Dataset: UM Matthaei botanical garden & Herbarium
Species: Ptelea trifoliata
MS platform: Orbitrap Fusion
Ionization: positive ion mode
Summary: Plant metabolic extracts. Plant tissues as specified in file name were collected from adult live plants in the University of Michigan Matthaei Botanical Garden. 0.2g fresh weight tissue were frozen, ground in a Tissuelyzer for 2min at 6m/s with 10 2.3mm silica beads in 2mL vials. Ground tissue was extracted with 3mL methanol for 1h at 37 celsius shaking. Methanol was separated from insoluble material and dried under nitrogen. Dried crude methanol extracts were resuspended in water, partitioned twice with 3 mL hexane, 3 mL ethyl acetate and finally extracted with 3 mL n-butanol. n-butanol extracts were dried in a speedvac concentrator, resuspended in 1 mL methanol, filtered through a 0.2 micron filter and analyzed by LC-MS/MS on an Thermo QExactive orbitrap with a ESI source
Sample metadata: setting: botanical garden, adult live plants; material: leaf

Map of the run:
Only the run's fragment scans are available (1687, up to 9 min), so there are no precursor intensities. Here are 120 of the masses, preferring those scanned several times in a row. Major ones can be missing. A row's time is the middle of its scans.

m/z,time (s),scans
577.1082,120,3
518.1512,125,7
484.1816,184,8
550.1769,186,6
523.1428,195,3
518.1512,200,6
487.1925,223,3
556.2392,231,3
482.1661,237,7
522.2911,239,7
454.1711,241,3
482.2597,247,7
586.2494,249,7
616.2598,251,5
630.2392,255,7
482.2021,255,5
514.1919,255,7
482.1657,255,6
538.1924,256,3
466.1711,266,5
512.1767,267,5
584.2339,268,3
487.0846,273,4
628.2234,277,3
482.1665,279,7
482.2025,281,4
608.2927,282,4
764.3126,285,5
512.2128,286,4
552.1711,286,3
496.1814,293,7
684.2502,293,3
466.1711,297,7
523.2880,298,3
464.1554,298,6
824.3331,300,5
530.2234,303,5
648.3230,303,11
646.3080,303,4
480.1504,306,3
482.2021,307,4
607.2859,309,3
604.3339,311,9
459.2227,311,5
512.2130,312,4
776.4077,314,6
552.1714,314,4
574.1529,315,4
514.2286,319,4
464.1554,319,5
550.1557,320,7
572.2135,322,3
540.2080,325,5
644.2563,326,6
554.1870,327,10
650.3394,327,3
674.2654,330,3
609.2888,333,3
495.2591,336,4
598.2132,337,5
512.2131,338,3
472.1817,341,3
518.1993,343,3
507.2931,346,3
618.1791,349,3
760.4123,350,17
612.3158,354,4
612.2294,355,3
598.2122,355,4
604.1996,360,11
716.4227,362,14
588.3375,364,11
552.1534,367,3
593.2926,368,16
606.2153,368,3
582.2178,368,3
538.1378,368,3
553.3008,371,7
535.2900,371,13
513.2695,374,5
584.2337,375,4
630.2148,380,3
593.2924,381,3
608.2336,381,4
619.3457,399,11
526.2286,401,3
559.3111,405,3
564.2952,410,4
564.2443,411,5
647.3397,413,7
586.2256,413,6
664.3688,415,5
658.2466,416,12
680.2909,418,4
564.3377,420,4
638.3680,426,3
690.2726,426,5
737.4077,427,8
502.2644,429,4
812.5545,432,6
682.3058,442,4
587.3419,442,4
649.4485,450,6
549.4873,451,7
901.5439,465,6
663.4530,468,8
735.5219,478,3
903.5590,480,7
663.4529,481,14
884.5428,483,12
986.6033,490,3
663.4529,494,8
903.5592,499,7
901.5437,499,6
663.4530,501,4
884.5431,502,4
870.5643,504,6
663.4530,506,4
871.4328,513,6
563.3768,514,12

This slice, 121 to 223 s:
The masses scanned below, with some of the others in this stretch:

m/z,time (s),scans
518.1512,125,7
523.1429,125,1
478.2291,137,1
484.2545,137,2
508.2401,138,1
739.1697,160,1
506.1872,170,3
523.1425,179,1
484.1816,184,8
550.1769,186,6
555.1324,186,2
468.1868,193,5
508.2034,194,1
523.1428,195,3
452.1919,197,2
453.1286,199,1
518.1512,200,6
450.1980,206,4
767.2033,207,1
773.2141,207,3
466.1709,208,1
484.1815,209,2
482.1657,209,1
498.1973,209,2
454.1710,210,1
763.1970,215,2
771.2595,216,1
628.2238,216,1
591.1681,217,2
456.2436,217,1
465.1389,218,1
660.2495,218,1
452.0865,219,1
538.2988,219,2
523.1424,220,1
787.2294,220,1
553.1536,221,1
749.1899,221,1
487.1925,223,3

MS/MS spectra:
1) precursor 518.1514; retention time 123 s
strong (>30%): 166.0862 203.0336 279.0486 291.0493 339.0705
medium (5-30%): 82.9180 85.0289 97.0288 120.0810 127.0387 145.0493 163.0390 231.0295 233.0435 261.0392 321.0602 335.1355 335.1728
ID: Composition C21H28NO14+; not identified further. Confidence 0.99.
Annotated peaks: 85.0289 C4H5O2+; 97.0288 C5H5O2+; 127.0387 C6H7O3+; 145.0493 C6H9O4+; 163.0390 C9H7O3+; 166.0862 C9H12NO2+; 203.0336 C11H7O4+; 231.0295 C12H7O5+; 233.0435 C12H9O5+; 261.0392 C13H9O6+; 291.0493 C14H11O7+; 321.0602 C15H13O8+; 335.1355 C14H23O9+; 335.1728 C18H25NO5+•; 339.0705 C15H15O9+

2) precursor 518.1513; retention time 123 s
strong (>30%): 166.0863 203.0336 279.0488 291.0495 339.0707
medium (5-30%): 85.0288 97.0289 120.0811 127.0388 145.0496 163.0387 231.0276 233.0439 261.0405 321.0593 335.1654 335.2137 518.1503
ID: Composition C21H28NO14+; not identified further. Confidence 0.99.
Annotated peaks: 85.0288 C4H5O2+; 97.0289 C5H5O2+; 127.0388 C6H7O3+; 145.0496 C6H9O4+; 163.0387 C9H7O3+; 166.0863 C9H12NO2+; 203.0336 C11H7O4+; 233.0439 C12H9O5+; 261.0405 C13H9O6+; 279.0488 C13H11O7+; 291.0495 C14H11O7+; 321.0593 C15H13O8+; 339.0707 C15H15O9+; 518.1503 C21H28NO14+ (precursor)

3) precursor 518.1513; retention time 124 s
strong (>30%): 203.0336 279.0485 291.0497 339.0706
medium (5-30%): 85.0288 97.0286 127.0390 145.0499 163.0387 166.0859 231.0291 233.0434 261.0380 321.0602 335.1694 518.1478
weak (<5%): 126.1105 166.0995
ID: Ion C21H28NO14+, likely [M+NH4]+ of C21H24O14; structure open. Confidence 0.98.
Annotated peaks: 85.0288 C4H5O2+; 97.0286 C5H5O2+; 127.0390 C6H7O3+; 145.0499 C6H9O4+; 163.0387 C9H7O3+; 166.0859 C9H12NO2+; 203.0336 C11H7O4+; 231.0291 C12H7O5+; 291.0497 C14H11O7+; 321.0602 C15H13O8+; 339.0706 C15H15O9+; 518.1478 C21H28NO14+ (precursor)

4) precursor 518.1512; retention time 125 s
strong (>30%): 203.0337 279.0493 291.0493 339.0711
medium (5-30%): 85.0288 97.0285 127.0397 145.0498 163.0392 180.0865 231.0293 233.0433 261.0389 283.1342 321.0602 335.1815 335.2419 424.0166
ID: Ion C21H28NO14+, likely [M+NH4]+ of C21H24O14; structure open. Confidence 0.97.
Annotated peaks: 85.0288 C4H5O2+; 97.0285 C5H5O2+; 127.0397 C6H7O3+; 145.0498 C6H9O4+; 163.0392 C9H7O3+; 180.0865 C6H14NO5+; 203.0337 C11H7O4+; 231.0293 C12H7O5+; 261.0389 C13H9O6+; 279.0493 C13H11O7+; 283.1342 C18H19O3+; 291.0493 C14H11O7+; 321.0602 C15H13O8+; 339.0711 C15H15O9+

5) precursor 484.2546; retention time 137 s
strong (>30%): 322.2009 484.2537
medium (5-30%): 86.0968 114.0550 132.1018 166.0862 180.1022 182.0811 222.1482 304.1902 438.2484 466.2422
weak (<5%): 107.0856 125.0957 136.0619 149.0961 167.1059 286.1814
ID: Composition C24H38NO9+; not identified further. Confidence 0.98.
Annotated peaks: 86.0968 C5H12N+; 114.0550 C5H8NO2+; 132.1018 C6H14NO2+; 166.0862 C9H12NO2+; 180.1022 C10H14NO2+; 182.0811 C9H12NO3+; 222.1482 C13H20NO2+; 286.1814 C18H24NO2+; 304.1902 C18H26NO3+; 322.2009 C18H28NO4+; 438.2484 C23H36NO7+; 466.2422 C24H36NO8+; 484.2537 C24H38NO9+ (precursor)

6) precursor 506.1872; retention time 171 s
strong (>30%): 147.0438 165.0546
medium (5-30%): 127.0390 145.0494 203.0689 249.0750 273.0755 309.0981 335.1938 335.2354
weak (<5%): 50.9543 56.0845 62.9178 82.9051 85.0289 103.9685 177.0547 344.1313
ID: Ion C21H32NO13+, likely [M+NH4]+ of C21H28O13; structure open. Confidence 0.97.
Annotated peaks: 85.0289 C4H5O2+; 127.0390 C6H7O3+; 145.0494 C6H9O4+; 147.0438 C9H7O2+; 165.0546 C9H9O3+; 249.0750 C13H13O5+; 273.0755 C15H13O5+; 309.0981 C15H17O7+

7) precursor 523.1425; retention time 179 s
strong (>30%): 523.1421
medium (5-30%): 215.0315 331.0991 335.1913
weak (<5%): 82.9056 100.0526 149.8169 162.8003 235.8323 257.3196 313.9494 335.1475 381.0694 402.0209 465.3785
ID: Ion C22H28NaO13+, likely [M+Na]+ of C22H28O13; structure open.

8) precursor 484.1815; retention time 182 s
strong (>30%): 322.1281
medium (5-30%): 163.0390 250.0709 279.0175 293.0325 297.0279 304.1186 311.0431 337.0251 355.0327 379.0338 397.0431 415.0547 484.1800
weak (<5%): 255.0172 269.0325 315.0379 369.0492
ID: Ion C22H30NO11+, likely [M+H]+ of C22H29NO11; structure open. This scan alone may not settle the call. Confidence 0.82.
Annotated peaks: 163.0390 C9H7O3+; 250.0709 C12H12NO5+; 304.1186 C16H18NO5+; 322.1281 C16H20NO6+; 484.1800 C22H30NO11+ (precursor)

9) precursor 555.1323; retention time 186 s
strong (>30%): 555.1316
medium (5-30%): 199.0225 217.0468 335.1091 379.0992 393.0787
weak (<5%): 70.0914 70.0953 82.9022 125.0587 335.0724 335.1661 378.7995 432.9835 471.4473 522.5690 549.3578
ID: Best ion formula, uncertain: C22H28NaO15+. Confidence 0.82.
Annotated peaks: 199.0225 C6H8NaO6+; 217.0468 C10H10NaO4+; 335.0724 C14H16NaO8+; 335.1091 C15H20NaO7+; 379.0992 C16H20NaO9+; 393.0787 C16H18NaO10+; 555.1316 C22H28NaO15+ (precursor)

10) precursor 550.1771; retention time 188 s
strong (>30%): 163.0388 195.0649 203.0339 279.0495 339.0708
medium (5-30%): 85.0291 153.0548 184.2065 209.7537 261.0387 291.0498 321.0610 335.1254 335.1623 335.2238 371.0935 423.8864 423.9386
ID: Ion C22H32NO15+, likely [M+NH4]+ of C22H28O15; structure open. Confidence 0.96.
Annotated peaks: 85.0291 C4H5O2+; 153.0548 C8H9O3+; 163.0388 C9H7O3+; 184.2065 C12H26N+; 195.0649 C10H11O4+; 203.0339 C11H7O4+; 261.0387 C13H9O6+; 279.0495 C13H11O7+; 291.0498 C14H11O7+; 339.0708 C15H15O9+

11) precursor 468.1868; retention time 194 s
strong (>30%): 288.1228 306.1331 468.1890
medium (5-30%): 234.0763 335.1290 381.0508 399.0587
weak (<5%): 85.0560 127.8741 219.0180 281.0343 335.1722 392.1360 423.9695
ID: Composition C22H30NO10+; not identified further. Confidence 0.98. Class: Quinolines and derivatives.
Annotated peaks: 234.0763 C12H12NO4+; 288.1228 C16H18NO4+; 306.1331 C16H20NO5+; 335.1290 C21H19O4+; 468.1890 C22H30NO10+ (precursor)

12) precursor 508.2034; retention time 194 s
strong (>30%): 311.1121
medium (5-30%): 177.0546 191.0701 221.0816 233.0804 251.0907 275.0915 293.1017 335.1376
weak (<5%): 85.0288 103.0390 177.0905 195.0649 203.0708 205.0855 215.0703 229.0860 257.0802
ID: Ion C21H34NO13+, likely [M+NH4]+ of C21H30O13; structure open. Confidence 0.97.
Annotated peaks: 177.0546 C10H9O3+; 191.0701 C11H11O3+; 221.0816 C12H13O4+; 233.0804 C13H13O4+; 251.0907 C13H15O5+; 257.0802 C15H13O4+; 275.0915 C15H15O5+; 311.1121 C15H19O7+

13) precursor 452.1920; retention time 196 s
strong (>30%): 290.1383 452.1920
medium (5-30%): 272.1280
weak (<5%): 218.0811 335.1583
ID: Ion C22H30NO9+, likely [M+H]+ of C22H29NO9; structure open. Confidence 0.93.
Annotated peaks: 218.0811 C12H12NO3+; 272.1280 C16H18NO3+; 290.1383 C16H20NO4+; 452.1920 C22H30NO9+ (precursor)

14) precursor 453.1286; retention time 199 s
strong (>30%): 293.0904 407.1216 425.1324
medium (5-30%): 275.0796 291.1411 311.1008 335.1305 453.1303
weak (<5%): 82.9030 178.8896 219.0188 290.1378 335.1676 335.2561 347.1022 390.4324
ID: Ranked ion formulas (unconfirmed): C19H27NaO9P+ 0.30. Precursor loses CO to 425.1324.

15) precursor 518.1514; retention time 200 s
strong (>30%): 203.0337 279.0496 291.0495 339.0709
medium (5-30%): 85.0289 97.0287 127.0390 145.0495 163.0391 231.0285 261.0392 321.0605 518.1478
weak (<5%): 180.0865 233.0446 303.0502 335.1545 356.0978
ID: Ion C21H28NO14+, likely [M+NH4]+ of C21H24O14; structure open. Confidence 0.99.
Annotated peaks: 85.0289 C4H5O2+; 97.0287 C5H5O2+; 127.0390 C6H7O3+; 145.0495 C6H9O4+; 163.0391 C9H7O3+; 203.0337 C11H7O4+; 231.0285 C12H7O5+; 233.0446 C12H9O5+; 261.0392 C13H9O6+; 279.0496 C13H11O7+; 291.0495 C14H11O7+; 321.0605 C15H13O8+; 339.0709 C15H15O9+; 518.1478 C21H28NO14+ (precursor)

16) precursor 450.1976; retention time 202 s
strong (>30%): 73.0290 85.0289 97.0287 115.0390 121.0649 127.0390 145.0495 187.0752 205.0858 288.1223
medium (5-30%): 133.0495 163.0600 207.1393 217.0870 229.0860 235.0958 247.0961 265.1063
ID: Composition C19H32NO11+; not identified further. Confidence 1.00. Class: Organooxygen compounds.
Annotated peaks: 73.0290 C3H5O2+; 85.0289 C4H5O2+; 97.0287 C5H5O2+; 115.0390 C5H7O3+; 121.0649 C8H9O+; 127.0390 C6H7O3+; 133.0495 C5H9O4+; 145.0495 C6H9O4+; 163.0600 C6H11O5+; 187.0752 C12H11O2+; 205.0858 C12H13O3+; 207.1393 C13H19O2+; 217.0870 C13H13O3+; 229.0860 C14H13O3+; 235.0958 C13H15O4+; 247.0961 C14H15O4+; 288.1223 C16H18NO4+

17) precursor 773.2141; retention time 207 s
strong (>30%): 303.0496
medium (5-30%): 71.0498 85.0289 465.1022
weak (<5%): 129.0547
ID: Ion C33H41O21+, likely [M+H]+ of C33H40O21; structure open. Confidence 1.00. Class: Flavonoids.
Annotated peaks: 71.0498 C4H7O+; 85.0289 C4H5O2+; 129.0547 C6H9O3+; 303.0496 C15H11O7+; 465.1022 C21H21O12+
Ranked candidates for C33H40O21 [M+H]+: CC1OC(OC2C(Oc3c(-c4ccc(O)c(O)c4)oc4cc(OC5OC(CO)C(O)C(O)C5O)cc(O)c4c3=O)OC(CO)C(O)C2O)C(O)C(O)C1O: 0.08; CC1OC(OCC2OC(Oc3c(-c4ccc(O)cc4)oc4cc(O)c(OC5OC(CO)C(O)C(O)C5O)c(O)c4c3=O)C(O)C(O)C2O)C(O)C(O)C1O: 0.04; CC1OC(OCC2OC(Oc3cc(O)c4c(=O)c(OC5OC(CO)C(O)C(O)C5O)c(-c5ccc(O)c(O)c5)oc4c3)C(O)C(O)C2O)C(O)C(O)C1O: 0.03; none of these: 0.85

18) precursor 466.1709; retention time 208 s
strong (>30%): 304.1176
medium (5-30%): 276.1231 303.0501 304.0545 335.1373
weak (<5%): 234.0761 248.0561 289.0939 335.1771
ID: Ion C22H28NO10+, likely [M+H]+ of C22H27NO10; structure open. Confidence 0.72.
Annotated peaks: 234.0761 C12H12NO4+; 276.1231 C15H18NO4+; 303.0501 C15H11O7+; 304.1176 C16H18NO5+

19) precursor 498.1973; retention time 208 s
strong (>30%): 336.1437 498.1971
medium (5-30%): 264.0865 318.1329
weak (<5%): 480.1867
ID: Ion C23H32NO11+, likely [M+H]+ of C23H31NO11; structure open. Confidence 0.85.
Annotated peaks: 264.0865 C13H14NO5+; 318.1329 C17H20NO5+; 336.1437 C17H22NO6+; 498.1971 C23H32NO11+ (precursor)

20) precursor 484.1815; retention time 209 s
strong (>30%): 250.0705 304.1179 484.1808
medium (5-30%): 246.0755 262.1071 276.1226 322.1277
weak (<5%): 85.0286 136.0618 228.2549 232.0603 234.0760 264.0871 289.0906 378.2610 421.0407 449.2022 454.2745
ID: Best ion formula, uncertain: C22H30NO11+. Confidence 0.55.
Annotated peaks: 232.0603 C12H10NO4+; 246.0755 C13H12NO4+; 250.0705 C12H12NO5+; 262.1071 C14H16NO4+; 264.0871 C13H14NO5+; 276.1226 C15H18NO4+; 304.1179 C16H18NO5+; 322.1277 C16H20NO6+; 484.1808 C22H30NO11+ (precursor)

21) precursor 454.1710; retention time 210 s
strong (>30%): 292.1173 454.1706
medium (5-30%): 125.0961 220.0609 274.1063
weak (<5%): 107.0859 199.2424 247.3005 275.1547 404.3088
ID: Ion C21H28NO10+, likely [M+H]+ of C21H27NO10; structure open. Confidence 0.88.
Annotated peaks: 107.0859 C8H11+; 125.0961 C8H13O+; 220.0609 C11H10NO4+; 274.1063 C15H16NO4+; 292.1173 C15H18NO5+; 454.1706 C21H28NO10+ (precursor)

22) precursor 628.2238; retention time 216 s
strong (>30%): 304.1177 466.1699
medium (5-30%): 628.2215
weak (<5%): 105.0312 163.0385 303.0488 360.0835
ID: Best ion formula, uncertain: C28H38NO15+. Confidence 0.82.
Annotated peaks: 304.1177 C16H18NO5+; 466.1699 C22H28NO10+; 628.2215 C28H38NO15+ (precursor)

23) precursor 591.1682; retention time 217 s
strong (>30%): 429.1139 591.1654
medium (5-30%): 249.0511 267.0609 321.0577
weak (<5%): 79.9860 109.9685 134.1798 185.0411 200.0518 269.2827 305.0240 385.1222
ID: Precursor loses C6H10O5 to 429.1139, C12H20O10 to 267.0609.

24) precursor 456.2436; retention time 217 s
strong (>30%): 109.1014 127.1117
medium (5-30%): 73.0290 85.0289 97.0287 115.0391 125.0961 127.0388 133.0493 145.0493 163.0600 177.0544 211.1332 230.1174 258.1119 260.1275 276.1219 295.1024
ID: Ion C19H38NO11+, likely [M+NH4]+ of C19H34O11; structure open. Confidence 0.95.
Annotated peaks: 73.0290 C3H5O2+; 85.0289 C4H5O2+; 97.0287 C5H5O2+; 109.1014 C8H13+; 115.0391 C5H7O3+; 125.0961 C8H13O+; 127.0388 C6H7O3+; 127.1117 C8H15O+; 133.0493 C5H9O4+; 145.0493 C6H9O4+; 163.0600 C6H11O5+; 177.0544 C10H9O3+; 211.1332 C12H19O3+; 230.1174 C14H16NO2+; 295.1024 C11H19O9+

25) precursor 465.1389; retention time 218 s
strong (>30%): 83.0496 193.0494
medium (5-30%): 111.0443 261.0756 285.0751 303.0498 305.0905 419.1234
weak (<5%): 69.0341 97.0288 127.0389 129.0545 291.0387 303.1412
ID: Best ion formula, uncertain: C22H25O11+. Confidence 0.78.
Annotated peaks: 83.0496 C5H7O+; 111.0443 C6H7O2+; 127.0389 C6H7O3+; 193.0494 C10H9O4+; 261.0756 C14H13O5+; 285.0751 C16H13O5+; 303.0498 C15H11O7+

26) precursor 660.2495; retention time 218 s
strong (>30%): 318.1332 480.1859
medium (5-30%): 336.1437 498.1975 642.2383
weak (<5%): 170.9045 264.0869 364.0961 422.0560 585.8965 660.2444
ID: Best ion formula, uncertain: C29H42NO16+. Confidence 0.85.
Annotated peaks: 318.1332 C17H20NO5+; 336.1437 C17H22NO6+; 480.1859 C23H30NO10+; 498.1975 C23H32NO11+; 642.2383 C29H40NO15+; 660.2444 C29H42NO16+ (precursor)

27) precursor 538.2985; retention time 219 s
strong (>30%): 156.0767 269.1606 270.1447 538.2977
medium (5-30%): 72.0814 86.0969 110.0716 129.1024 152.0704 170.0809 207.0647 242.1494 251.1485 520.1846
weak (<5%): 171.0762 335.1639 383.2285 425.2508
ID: Ion C24H40N7O7+, likely [M+H]+ of C24H39N7O7; structure open. Confidence 0.83.
Annotated peaks: 72.0814 C4H10N+; 86.0969 C5H12N+; 110.0716 C5H8N3+; 129.1024 C6H13N2O+; 152.0704 C8H10NO2+; 156.0767 C6H10N3O2+; 170.0809 C8H12NO3+; 171.0762 C7H11N2O3+; 207.0647 C11H11O4+; 242.1494 C11H20N3O3+; 251.1485 C11H23O6+; 270.1447 C12H20N3O4+; 383.2285 C18H31N4O5+; 425.2508 C19H33N6O5+; 538.2977 C24H40N7O7+ (precursor)

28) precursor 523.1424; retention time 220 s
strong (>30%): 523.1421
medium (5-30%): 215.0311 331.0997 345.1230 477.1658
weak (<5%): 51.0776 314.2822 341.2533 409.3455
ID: Composition C22H28NaO13+; not identified further.

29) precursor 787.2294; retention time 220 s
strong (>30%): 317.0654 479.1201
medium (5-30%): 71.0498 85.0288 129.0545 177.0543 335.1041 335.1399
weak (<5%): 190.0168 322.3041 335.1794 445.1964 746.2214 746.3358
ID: Ion C34H43O21+, likely [M+H]+ of C34H42O21; structure open. Confidence 0.97. Class: Flavonoids.
Annotated peaks: 71.0498 C4H7O+; 85.0288 C4H5O2+; 129.0545 C6H9O3+; 177.0543 C10H9O3+; 317.0654 C16H13O7+; 479.1201 C22H23O12+
Ranked candidates for C34H42O21 [M+H]+: COc1cc(-c2oc3cc(OC4OC(CO)C(O)C(O)C4O)cc(O)c3c(=O)c2OC2OC(COC3OC(C)C(O)C(O)C3O)C(O)C(O)C2O)ccc1O: 0.12; COc1cc(-c2oc3cc(OC4OC(CO)C(O)C(O)C4O)cc(O)c3c(=O)c2OC2OC(CO)C(O)C(O)C2OC2OC(C)C(O)C(O)C2O)ccc1O: 0.06; COc1cc(-c2oc3cc(OC4OC(COC5OC(C)C(O)C(O)C5O)C(O)C(O)C4O)cc(O)c3c(=O)c2OC2OC(CO)C(O)C(O)C2O)ccc1O: 0.05; COc1ccc(-c2oc3cc(OC4OC(CO)C(O)C(O)C4O)cc(O)c3c(=O)c2OC2OC(COC3OC(C)C(O)C(O)C3O)C(O)C(O)C2O)cc1O: 0.05; none of these: 0.72

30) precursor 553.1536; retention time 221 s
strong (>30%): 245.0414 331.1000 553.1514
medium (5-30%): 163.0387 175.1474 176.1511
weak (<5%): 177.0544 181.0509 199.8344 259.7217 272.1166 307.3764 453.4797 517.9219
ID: Ion C23H30NaO14+, likely [M+Na]+ of C23H30O14; structure open. Confidence 0.97.
Annotated peaks: 163.0387 C9H7O3+; 175.1474 C13H19+; 177.0544 C10H9O3+; 245.0414 C11H10NaO5+; 331.1000 C12H20NaO9+; 553.1514 C23H30NaO14+ (precursor)
Ranked candidates for C23H30O14 [M+Na]+: COc1cc2ccc(=O)oc2c(OC2OC(COC3OC(C)C(O)C(O)C3O)C(O)C(O)C2O)c1OC: 0.13; 2-methylchromone glycoside 1, COc1c(OC2OC(COC3OC(C)C(O)C(O)C3O)C(O)C(O)C2O)cc2oc(C)cc(=O)c2c1O: 0.05; COc1cc2ccc(=O)oc2c(OC)c1OC1OC(COC2OC(C)C(O)C(O)C2O)C(O)C(O)C1O (in silico): 0.03; none of these: 0.79

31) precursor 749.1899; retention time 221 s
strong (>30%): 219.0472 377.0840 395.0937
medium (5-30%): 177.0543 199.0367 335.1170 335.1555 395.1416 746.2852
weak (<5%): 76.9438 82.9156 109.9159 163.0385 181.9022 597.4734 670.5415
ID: Ion C32H38NaO19+, likely [M+Na]+ of C32H38O19; structure open. Confidence 0.95.
Annotated peaks: 177.0543 C10H9O3+; 199.0367 C10H8NaO3+; 219.0472 C6H12NaO7+; 335.1170 C10H23O12+; 377.0840 C16H18NaO9+

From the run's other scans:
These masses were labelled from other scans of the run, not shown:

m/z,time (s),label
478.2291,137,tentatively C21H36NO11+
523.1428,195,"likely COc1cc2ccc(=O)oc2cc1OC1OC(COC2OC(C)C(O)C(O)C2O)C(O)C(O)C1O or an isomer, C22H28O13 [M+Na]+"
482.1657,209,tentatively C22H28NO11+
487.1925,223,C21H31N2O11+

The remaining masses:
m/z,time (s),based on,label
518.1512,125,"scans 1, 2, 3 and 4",probably C21H24O14 [M+NH4]+
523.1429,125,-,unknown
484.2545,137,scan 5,C24H38NO9+
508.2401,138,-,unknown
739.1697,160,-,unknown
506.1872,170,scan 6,probably C21H28O13 [M+NH4]+
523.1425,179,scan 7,probably C22H28O13 [M+Na]+
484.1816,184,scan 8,probably C22H29NO11 [M+H]+
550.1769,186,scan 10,probably C22H28O15 [M+NH4]+
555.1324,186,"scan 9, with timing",probably [M+Na]+ of the molecule that gives 550.1769 (C22H28O15)
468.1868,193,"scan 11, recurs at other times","C22H30NO10+ (perhaps background, or a peak's tail)"
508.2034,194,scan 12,probably C21H30O13 [M+NH4]+
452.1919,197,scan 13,probably C22H29NO9 [M+H]+
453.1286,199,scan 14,unknown
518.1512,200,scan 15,probably C21H24O14 [M+NH4]+
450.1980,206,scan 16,C19H32NO11+
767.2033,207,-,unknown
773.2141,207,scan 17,probably C33H40O21 [M+H]+
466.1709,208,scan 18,probably C22H27NO10 [M+H]+
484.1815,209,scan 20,tentatively C22H30NO11+
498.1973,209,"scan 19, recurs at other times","probably C23H31NO11 [M+H]+ (perhaps background, or a peak's tail)"
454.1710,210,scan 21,probably C21H27NO10 [M+H]+
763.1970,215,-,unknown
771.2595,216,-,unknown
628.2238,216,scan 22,tentatively C28H38NO15+
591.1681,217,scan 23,unknown
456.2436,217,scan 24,probably C19H34O11 [M+NH4]+
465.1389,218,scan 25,tentatively C22H25O11+
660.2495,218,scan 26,tentatively C29H42NO16+
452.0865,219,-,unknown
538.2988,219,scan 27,probably C24H39N7O7 [M+H]+
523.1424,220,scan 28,probably C22H28NaO13+
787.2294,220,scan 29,probably C34H42O21 [M+H]+
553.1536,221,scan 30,probably C23H30O14 [M+Na]+
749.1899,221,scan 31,probably C32H38O19 [M+Na]+

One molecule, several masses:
- At 186 s, 2 masses probably come from one molecule, C22H28O15: 550.1769 [M+NH4]+ and 555.1324 [M+Na]+.